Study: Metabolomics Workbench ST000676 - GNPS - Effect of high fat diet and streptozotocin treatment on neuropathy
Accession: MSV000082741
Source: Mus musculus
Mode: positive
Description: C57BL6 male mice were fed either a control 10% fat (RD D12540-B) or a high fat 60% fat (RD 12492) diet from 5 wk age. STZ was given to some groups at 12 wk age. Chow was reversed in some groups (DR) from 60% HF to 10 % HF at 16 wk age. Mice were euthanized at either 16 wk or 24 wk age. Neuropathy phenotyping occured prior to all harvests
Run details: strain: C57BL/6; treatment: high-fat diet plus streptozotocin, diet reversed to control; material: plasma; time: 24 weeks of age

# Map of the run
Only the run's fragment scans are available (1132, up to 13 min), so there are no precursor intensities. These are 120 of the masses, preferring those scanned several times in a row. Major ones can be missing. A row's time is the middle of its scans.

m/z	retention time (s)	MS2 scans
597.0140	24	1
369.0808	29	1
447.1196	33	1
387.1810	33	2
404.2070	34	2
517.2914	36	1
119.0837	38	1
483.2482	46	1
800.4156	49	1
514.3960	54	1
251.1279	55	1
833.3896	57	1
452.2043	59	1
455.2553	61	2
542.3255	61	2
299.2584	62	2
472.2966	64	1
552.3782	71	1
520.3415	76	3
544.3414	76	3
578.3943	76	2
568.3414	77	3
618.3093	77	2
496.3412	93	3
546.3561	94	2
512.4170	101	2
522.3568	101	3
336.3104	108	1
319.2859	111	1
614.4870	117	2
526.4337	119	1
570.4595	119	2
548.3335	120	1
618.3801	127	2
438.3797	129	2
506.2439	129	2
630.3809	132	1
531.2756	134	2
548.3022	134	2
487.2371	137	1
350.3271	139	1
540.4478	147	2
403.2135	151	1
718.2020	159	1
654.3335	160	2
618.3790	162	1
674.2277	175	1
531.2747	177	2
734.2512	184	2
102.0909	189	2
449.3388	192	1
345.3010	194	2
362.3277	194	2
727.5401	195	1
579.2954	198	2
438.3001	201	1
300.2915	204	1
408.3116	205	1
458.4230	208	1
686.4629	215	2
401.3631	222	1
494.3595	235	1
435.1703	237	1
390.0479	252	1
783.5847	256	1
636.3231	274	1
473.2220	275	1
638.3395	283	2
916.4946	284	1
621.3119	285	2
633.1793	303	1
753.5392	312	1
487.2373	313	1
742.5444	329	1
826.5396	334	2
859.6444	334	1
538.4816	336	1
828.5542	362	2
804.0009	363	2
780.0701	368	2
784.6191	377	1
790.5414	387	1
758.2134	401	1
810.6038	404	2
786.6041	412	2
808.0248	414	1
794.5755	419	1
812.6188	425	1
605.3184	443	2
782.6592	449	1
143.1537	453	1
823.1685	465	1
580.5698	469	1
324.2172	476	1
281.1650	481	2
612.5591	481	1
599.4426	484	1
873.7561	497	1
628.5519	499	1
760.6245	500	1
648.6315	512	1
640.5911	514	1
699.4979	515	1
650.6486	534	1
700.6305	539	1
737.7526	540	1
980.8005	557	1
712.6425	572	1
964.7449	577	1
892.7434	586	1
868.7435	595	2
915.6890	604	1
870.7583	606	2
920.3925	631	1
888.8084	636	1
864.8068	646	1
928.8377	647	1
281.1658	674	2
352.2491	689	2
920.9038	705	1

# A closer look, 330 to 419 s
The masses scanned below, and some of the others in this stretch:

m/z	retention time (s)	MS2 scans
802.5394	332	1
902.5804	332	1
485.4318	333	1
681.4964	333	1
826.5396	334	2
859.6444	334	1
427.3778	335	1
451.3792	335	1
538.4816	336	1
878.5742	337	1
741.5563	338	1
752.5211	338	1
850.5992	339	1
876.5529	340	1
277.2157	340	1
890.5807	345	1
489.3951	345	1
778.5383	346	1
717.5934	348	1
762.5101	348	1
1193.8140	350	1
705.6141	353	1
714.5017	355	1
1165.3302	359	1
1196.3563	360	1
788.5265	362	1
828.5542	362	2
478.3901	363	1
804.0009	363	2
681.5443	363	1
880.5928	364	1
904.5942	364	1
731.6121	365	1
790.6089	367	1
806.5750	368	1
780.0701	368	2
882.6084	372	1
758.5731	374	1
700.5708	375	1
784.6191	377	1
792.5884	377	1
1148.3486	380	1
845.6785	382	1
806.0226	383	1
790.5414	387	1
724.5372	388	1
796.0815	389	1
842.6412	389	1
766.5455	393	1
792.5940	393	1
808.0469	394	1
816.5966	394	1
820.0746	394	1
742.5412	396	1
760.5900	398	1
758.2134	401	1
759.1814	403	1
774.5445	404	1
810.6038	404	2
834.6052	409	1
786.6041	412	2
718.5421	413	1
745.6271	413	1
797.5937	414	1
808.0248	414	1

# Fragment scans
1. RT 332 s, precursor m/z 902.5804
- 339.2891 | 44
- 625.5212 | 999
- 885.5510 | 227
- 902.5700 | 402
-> The ion is C47H85NO13P+.
Fragment ions: 902.5700 = C47H85NO13P+ precursor | 885.5510 = C47H82O13P+ (NH3 lost) | 339.2891 = C21H39O3+

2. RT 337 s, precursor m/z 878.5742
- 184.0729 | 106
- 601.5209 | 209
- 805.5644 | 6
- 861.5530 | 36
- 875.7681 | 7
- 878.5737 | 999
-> The ion is C45H85NO13P+. Class: Glycerophospholipids.
Fragment ions: 878.5737 = C45H85NO13P+ precursor | 861.5530 = C45H82O13P+ (NH3 lost) | 184.0729 = C5H15NO4P+

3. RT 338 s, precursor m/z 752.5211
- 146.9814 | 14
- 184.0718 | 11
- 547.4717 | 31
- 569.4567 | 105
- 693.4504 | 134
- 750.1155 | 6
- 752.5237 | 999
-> C40H76NNaO8P+; most likely C40H76NO8P as [M+Na]+. No structure assigned.
Fragment ions: 752.5237 = C40H76NNaO8P+ precursor | 693.4504 = C37H67NaO8P+ (C3H9N lost) | 146.9814 = C2H5NaO4P+

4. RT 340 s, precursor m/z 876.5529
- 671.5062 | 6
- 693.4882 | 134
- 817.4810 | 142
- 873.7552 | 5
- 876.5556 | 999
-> C50H80NNaO8P+; most likely C50H80NO8P as [M+Na]+. No structure assigned.
Fragment ions: 876.5556 = C50H80NNaO8P+ precursor | 817.4810 = C47H71NaO8P+ (C3H9N lost)

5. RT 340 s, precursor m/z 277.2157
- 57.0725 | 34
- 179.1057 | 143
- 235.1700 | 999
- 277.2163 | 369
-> C18H29O2+; most likely C18H28O2 as [M+H]+. No structure assigned.
Fragment ions: 277.2163 = C18H29O2+ precursor | 235.1700 = C15H23O2+ (C3H6 lost) | 179.1057 = C11H15O2+ (C7H14 lost)

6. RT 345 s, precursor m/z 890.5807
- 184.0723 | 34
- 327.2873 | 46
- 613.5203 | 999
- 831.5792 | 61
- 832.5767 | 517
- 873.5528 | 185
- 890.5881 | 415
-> The ion is C46H85NO13P+. Class: Glycerophospholipids.
Fragment ions: 873.5528 = C46H82O13P+ (NH3 lost) | 327.2873 = C20H39O3+

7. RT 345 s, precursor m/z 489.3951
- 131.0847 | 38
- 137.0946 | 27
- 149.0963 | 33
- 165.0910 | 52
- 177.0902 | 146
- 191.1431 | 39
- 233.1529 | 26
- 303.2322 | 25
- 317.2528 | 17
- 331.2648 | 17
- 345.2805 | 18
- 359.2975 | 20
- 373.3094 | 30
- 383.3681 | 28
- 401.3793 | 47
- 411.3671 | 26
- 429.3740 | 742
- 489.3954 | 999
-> The ion is C31H53O4+.
Fragment ions: 489.3954 = C31H53O4+ precursor | 429.3740 = C29H49O2+ (C2H4O2 lost) | 401.3793 = C28H49O+ (C3H4O3 lost) | 373.3094 = C25H41O2+ (C6H12O2 lost) | 191.1431 = C13H19O+ | 177.0902 = C11H13O2+ | 165.0910 = C10H13O2+ | 149.0963 = C10H13O+ | 131.0847 = C10H11+

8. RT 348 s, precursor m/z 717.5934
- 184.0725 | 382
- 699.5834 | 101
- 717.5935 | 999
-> Fragments are those of a sphingomyelin. Mass fits SM 35:1;O2, C40H81N2O6P, as [M+H]+.
Fragment ions: 717.5935 = C40H82N2O6P+ precursor | 699.5834 = C40H80N2O5P+ (H2O lost) | 184.0725 = C5H15NO4P+

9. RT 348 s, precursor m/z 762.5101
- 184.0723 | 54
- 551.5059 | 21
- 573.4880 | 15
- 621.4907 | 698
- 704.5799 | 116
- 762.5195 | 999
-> The ion is best explained as C43H73NO8P+.
Fragment ions: 621.4907 = C41H65O4+ (C2H8NO4P lost) | 184.0723 = C5H15NO4P+

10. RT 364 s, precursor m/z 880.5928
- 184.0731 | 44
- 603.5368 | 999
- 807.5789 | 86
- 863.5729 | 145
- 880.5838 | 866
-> The ion is C45H87NO13P+.
Fragment ions: 880.5838 = C45H87NO13P+ precursor | 184.0731 = C5H15NO4P+

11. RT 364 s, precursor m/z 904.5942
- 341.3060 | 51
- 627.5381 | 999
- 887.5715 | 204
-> The ion is C47H87NO13P+.
Fragment ions: 341.3060 = C21H41O3+

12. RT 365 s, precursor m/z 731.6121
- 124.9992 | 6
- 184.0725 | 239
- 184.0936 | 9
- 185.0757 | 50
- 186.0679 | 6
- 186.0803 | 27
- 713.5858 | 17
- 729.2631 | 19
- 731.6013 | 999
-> [M+H]+ of SM 36:1;O2, C41H83N2O6P (rule-based lipid annotation).
Fragment ions: 731.6013 = C41H84N2O6P+ precursor | 184.0725 = C5H15NO4P+

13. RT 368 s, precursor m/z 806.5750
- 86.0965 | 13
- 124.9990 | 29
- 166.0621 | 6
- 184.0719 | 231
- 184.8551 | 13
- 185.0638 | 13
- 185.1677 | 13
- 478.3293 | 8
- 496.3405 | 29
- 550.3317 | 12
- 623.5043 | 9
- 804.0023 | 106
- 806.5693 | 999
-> Level 3: PC 38:6 | C46H80NO8P | [M+H]+.
Fragment ions: 806.5693 = C46H81NO8P+ precursor | 184.0719 = C5H15NO4P+ | 124.9990 = C2H6O4P+ | 86.0965 = C5H12N+

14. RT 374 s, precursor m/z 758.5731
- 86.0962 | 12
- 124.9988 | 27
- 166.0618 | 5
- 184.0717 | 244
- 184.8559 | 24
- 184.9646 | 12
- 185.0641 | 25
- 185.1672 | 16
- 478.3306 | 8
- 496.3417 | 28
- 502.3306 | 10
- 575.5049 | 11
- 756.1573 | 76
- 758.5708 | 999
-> Lipid: PC 34:2 (C42H80NO8P, [M+H]+). Sum composition; the individual chains are not resolved.
Fragment ions: 758.5708 = C42H81NO8P+ precursor | 502.3306 = C26H49NO6P+ | 496.3417 = C24H51NO7P+ | 184.0717 = C5H15NO4P+ | 124.9988 = C2H6O4P+ | 86.0962 = C5H12N+

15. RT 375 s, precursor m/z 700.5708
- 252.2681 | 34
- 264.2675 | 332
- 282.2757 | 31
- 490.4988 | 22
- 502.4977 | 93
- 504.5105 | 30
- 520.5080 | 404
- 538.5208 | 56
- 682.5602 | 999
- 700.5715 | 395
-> The fragments point to hexosylceramide: HexCer 18:1;O2/16:0, C40H77NO8, [M+H]+. Double-bond positions are not determined.
Fragment ions: 700.5715 = C40H78NO8+ precursor | 682.5602 = C40H76NO7+ (H2O lost) | 538.5208 = C34H68NO3+ (C6H10O5 lost) | 520.5080 = C34H66NO2+ (C6H12O6 lost) | 502.4977 = C34H64NO+ (C6H14O7 lost) | 264.2675 = C18H34N+

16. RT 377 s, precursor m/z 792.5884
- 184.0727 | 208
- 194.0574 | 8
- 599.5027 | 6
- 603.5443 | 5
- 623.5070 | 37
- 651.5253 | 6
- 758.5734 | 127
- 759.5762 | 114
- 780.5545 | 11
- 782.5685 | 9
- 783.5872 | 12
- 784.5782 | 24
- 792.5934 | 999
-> Lipid: PC O-38:6 (C46H82NO7P, [M+H]+).
Fragment ions: 792.5934 = C46H83NO7P+ precursor | 184.0727 = C5H15NO4P+

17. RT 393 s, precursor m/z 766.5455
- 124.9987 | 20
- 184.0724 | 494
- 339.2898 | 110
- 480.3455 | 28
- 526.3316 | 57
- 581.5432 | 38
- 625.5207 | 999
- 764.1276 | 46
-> Tentative composition C43H77NO8P+. This scan alone may not settle the call.
Fragment ions: 625.5207 = C41H69O4+ (C2H8NO4P lost) | 339.2898 = C21H39O3+ | 184.0724 = C5H15NO4P+

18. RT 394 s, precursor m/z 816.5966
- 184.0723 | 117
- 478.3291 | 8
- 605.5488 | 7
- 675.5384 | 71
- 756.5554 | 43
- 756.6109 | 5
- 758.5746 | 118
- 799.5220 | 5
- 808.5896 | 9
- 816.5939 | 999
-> [M+H]+ of PC O-40:8, C48H82NO7P (rule-based lipid annotation).
Fragment ions: 816.5939 = C48H83NO7P+ precursor | 675.5384 = C45H71O4+ | 605.5488 = C39H73O4+ | 184.0723 = C5H15NO4P+

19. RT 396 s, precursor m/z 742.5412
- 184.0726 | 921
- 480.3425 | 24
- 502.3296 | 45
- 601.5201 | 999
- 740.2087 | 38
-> The ion is C41H77NO8P+.
Fragment ions: 601.5201 = C39H69O4+ (C2H8NO4P lost) | 502.3296 = C26H49NO6P+ | 184.0726 = C5H15NO4P+

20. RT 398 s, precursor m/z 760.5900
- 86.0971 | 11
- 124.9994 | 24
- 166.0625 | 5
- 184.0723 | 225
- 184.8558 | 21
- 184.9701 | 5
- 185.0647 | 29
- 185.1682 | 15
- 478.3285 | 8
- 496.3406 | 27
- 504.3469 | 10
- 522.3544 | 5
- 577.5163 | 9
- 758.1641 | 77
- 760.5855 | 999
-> Lipid: PC 34:1 (C42H82NO8P, [M+H]+). Sum composition; the individual chains are not resolved.
Fragment ions: 760.5855 = C42H83NO8P+ precursor | 577.5163 = C37H69O4+ (C5H14NO4P lost) | 504.3469 = C26H51NO6P+ | 496.3406 = C24H51NO7P+ | 184.0723 = C5H15NO4P+ | 124.9994 = C2H6O4P+ | 86.0971 = C5H12N+

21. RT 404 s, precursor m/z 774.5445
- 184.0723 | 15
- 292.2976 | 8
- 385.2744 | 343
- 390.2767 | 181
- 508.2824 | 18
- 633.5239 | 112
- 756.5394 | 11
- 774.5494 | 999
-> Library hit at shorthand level: PE O-40:8 | C45H76NO7P | [M+H]+.
Fragment ions: 774.5494 = C45H77NO7P+ precursor | 508.2824 = C27H43NO6P+ | 385.2744 = C25H37O3+ | 292.2976 = C20H38N+ | 184.0723 = C5H15NO4P+

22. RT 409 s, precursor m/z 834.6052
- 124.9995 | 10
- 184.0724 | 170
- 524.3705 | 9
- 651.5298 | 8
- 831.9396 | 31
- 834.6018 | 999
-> Level 3: PC 40:6 | C48H84NO8P | [M+H]+.
Fragment ions: 834.6018 = C48H85NO8P+ precursor | 184.0724 = C5H15NO4P+ | 124.9995 = C2H6O4P+

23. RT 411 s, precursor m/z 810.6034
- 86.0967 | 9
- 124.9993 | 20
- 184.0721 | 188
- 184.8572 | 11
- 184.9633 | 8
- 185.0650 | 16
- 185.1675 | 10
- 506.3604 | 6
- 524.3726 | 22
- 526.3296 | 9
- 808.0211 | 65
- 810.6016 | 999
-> Fragments are those of a phosphatidylcholine. Mass fits PC 38:4, C46H84NO8P, as [M+H]+.
Fragment ions: 810.6016 = C46H85NO8P+ precursor | 526.3296 = C28H49NO6P+ | 524.3726 = C26H55NO7P+ | 184.0721 = C5H15NO4P+ | 124.9993 = C2H6O4P+ | 86.0967 = C5H12N+

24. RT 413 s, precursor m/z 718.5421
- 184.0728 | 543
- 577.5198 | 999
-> The ion is C39H77NO8P+. Class: Glycerophospholipids.
Fragment ions: 577.5198 = C37H69O4+ (C2H8NO4P lost) | 184.0728 = C5H15NO4P+

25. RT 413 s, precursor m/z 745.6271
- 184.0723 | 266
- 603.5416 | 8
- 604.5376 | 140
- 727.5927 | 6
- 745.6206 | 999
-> C42H86N2O6P+; most likely C42H85N2O6P as [M+H]+. No structure assigned.
Fragment ions: 745.6206 = C42H86N2O6P+ precursor | 184.0723 = C5H15NO4P+

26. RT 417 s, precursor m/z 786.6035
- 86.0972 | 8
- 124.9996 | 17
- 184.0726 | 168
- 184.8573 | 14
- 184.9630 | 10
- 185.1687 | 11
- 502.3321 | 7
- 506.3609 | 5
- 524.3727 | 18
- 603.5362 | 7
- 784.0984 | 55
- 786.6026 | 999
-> PC 36:2, C44H84NO8P, [M+H]+; phosphatidylcholine by its class-specific fragments.
Fragment ions: 786.6026 = C44H85NO8P+ precursor | 524.3727 = C26H55NO7P+ | 184.0726 = C5H15NO4P+ | 124.9996 = C2H6O4P+ | 86.0972 = C5H12N+

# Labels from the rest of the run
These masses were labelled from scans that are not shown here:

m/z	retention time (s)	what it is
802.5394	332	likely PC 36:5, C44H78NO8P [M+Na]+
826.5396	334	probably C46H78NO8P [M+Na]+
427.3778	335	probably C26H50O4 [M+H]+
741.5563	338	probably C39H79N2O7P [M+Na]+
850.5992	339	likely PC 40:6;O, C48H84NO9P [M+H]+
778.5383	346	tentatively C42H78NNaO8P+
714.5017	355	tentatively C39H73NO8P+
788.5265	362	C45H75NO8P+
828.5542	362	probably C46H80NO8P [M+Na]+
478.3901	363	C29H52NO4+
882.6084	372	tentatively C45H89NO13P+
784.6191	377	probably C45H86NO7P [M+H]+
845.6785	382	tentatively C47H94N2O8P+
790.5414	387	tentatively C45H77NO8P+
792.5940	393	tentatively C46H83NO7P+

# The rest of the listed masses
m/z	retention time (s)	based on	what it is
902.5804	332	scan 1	C47H85NO13P+
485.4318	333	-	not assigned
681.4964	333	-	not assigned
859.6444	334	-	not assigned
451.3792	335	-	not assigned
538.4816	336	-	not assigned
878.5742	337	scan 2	C45H85NO13P+
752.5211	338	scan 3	probably C40H76NO8P [M+Na]+
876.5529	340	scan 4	probably C50H80NO8P [M+Na]+
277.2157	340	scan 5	probably C18H28O2 [M+H]+
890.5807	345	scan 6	C46H85NO13P+
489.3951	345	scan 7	C31H53O4+
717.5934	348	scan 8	SM 35:1;O2, C40H81N2O6P [M+H]+
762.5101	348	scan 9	C43H73NO8P+
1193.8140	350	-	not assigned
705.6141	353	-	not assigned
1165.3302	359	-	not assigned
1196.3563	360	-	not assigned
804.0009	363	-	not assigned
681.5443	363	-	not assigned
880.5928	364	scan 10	C45H87NO13P+
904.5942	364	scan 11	C47H87NO13P+
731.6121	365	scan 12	SM 36:1;O2, C41H83N2O6P [M+H]+
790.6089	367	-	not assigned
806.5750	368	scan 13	PC 38:6, C46H80NO8P [M+H]+
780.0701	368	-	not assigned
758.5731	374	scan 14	PC 34:2, C42H80NO8P [M+H]+
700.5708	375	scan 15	HexCer 18:1;O2/16:0, C40H77NO8 [M+H]+
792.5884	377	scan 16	PC O-38:6, C46H82NO7P [M+H]+
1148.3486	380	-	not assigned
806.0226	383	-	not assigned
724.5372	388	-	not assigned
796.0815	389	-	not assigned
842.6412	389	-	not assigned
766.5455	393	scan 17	tentatively C43H77NO8P+
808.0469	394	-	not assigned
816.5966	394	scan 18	PC O-40:8, C48H82NO7P [M+H]+
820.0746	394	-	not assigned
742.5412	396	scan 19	C41H77NO8P+
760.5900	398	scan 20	PC 34:1, C42H82NO8P [M+H]+
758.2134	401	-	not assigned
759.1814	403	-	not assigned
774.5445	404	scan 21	putatively PE O-40:8, C45H76NO7P [M+H]+
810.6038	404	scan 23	PC 38:4, C46H84NO8P [M+H]+
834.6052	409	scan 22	PC 40:6, C48H84NO8P [M+H]+
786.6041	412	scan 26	PC 36:2, C44H84NO8P [M+H]+
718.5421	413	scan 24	C39H77NO8P+
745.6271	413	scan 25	probably C42H85N2O6P [M+H]+
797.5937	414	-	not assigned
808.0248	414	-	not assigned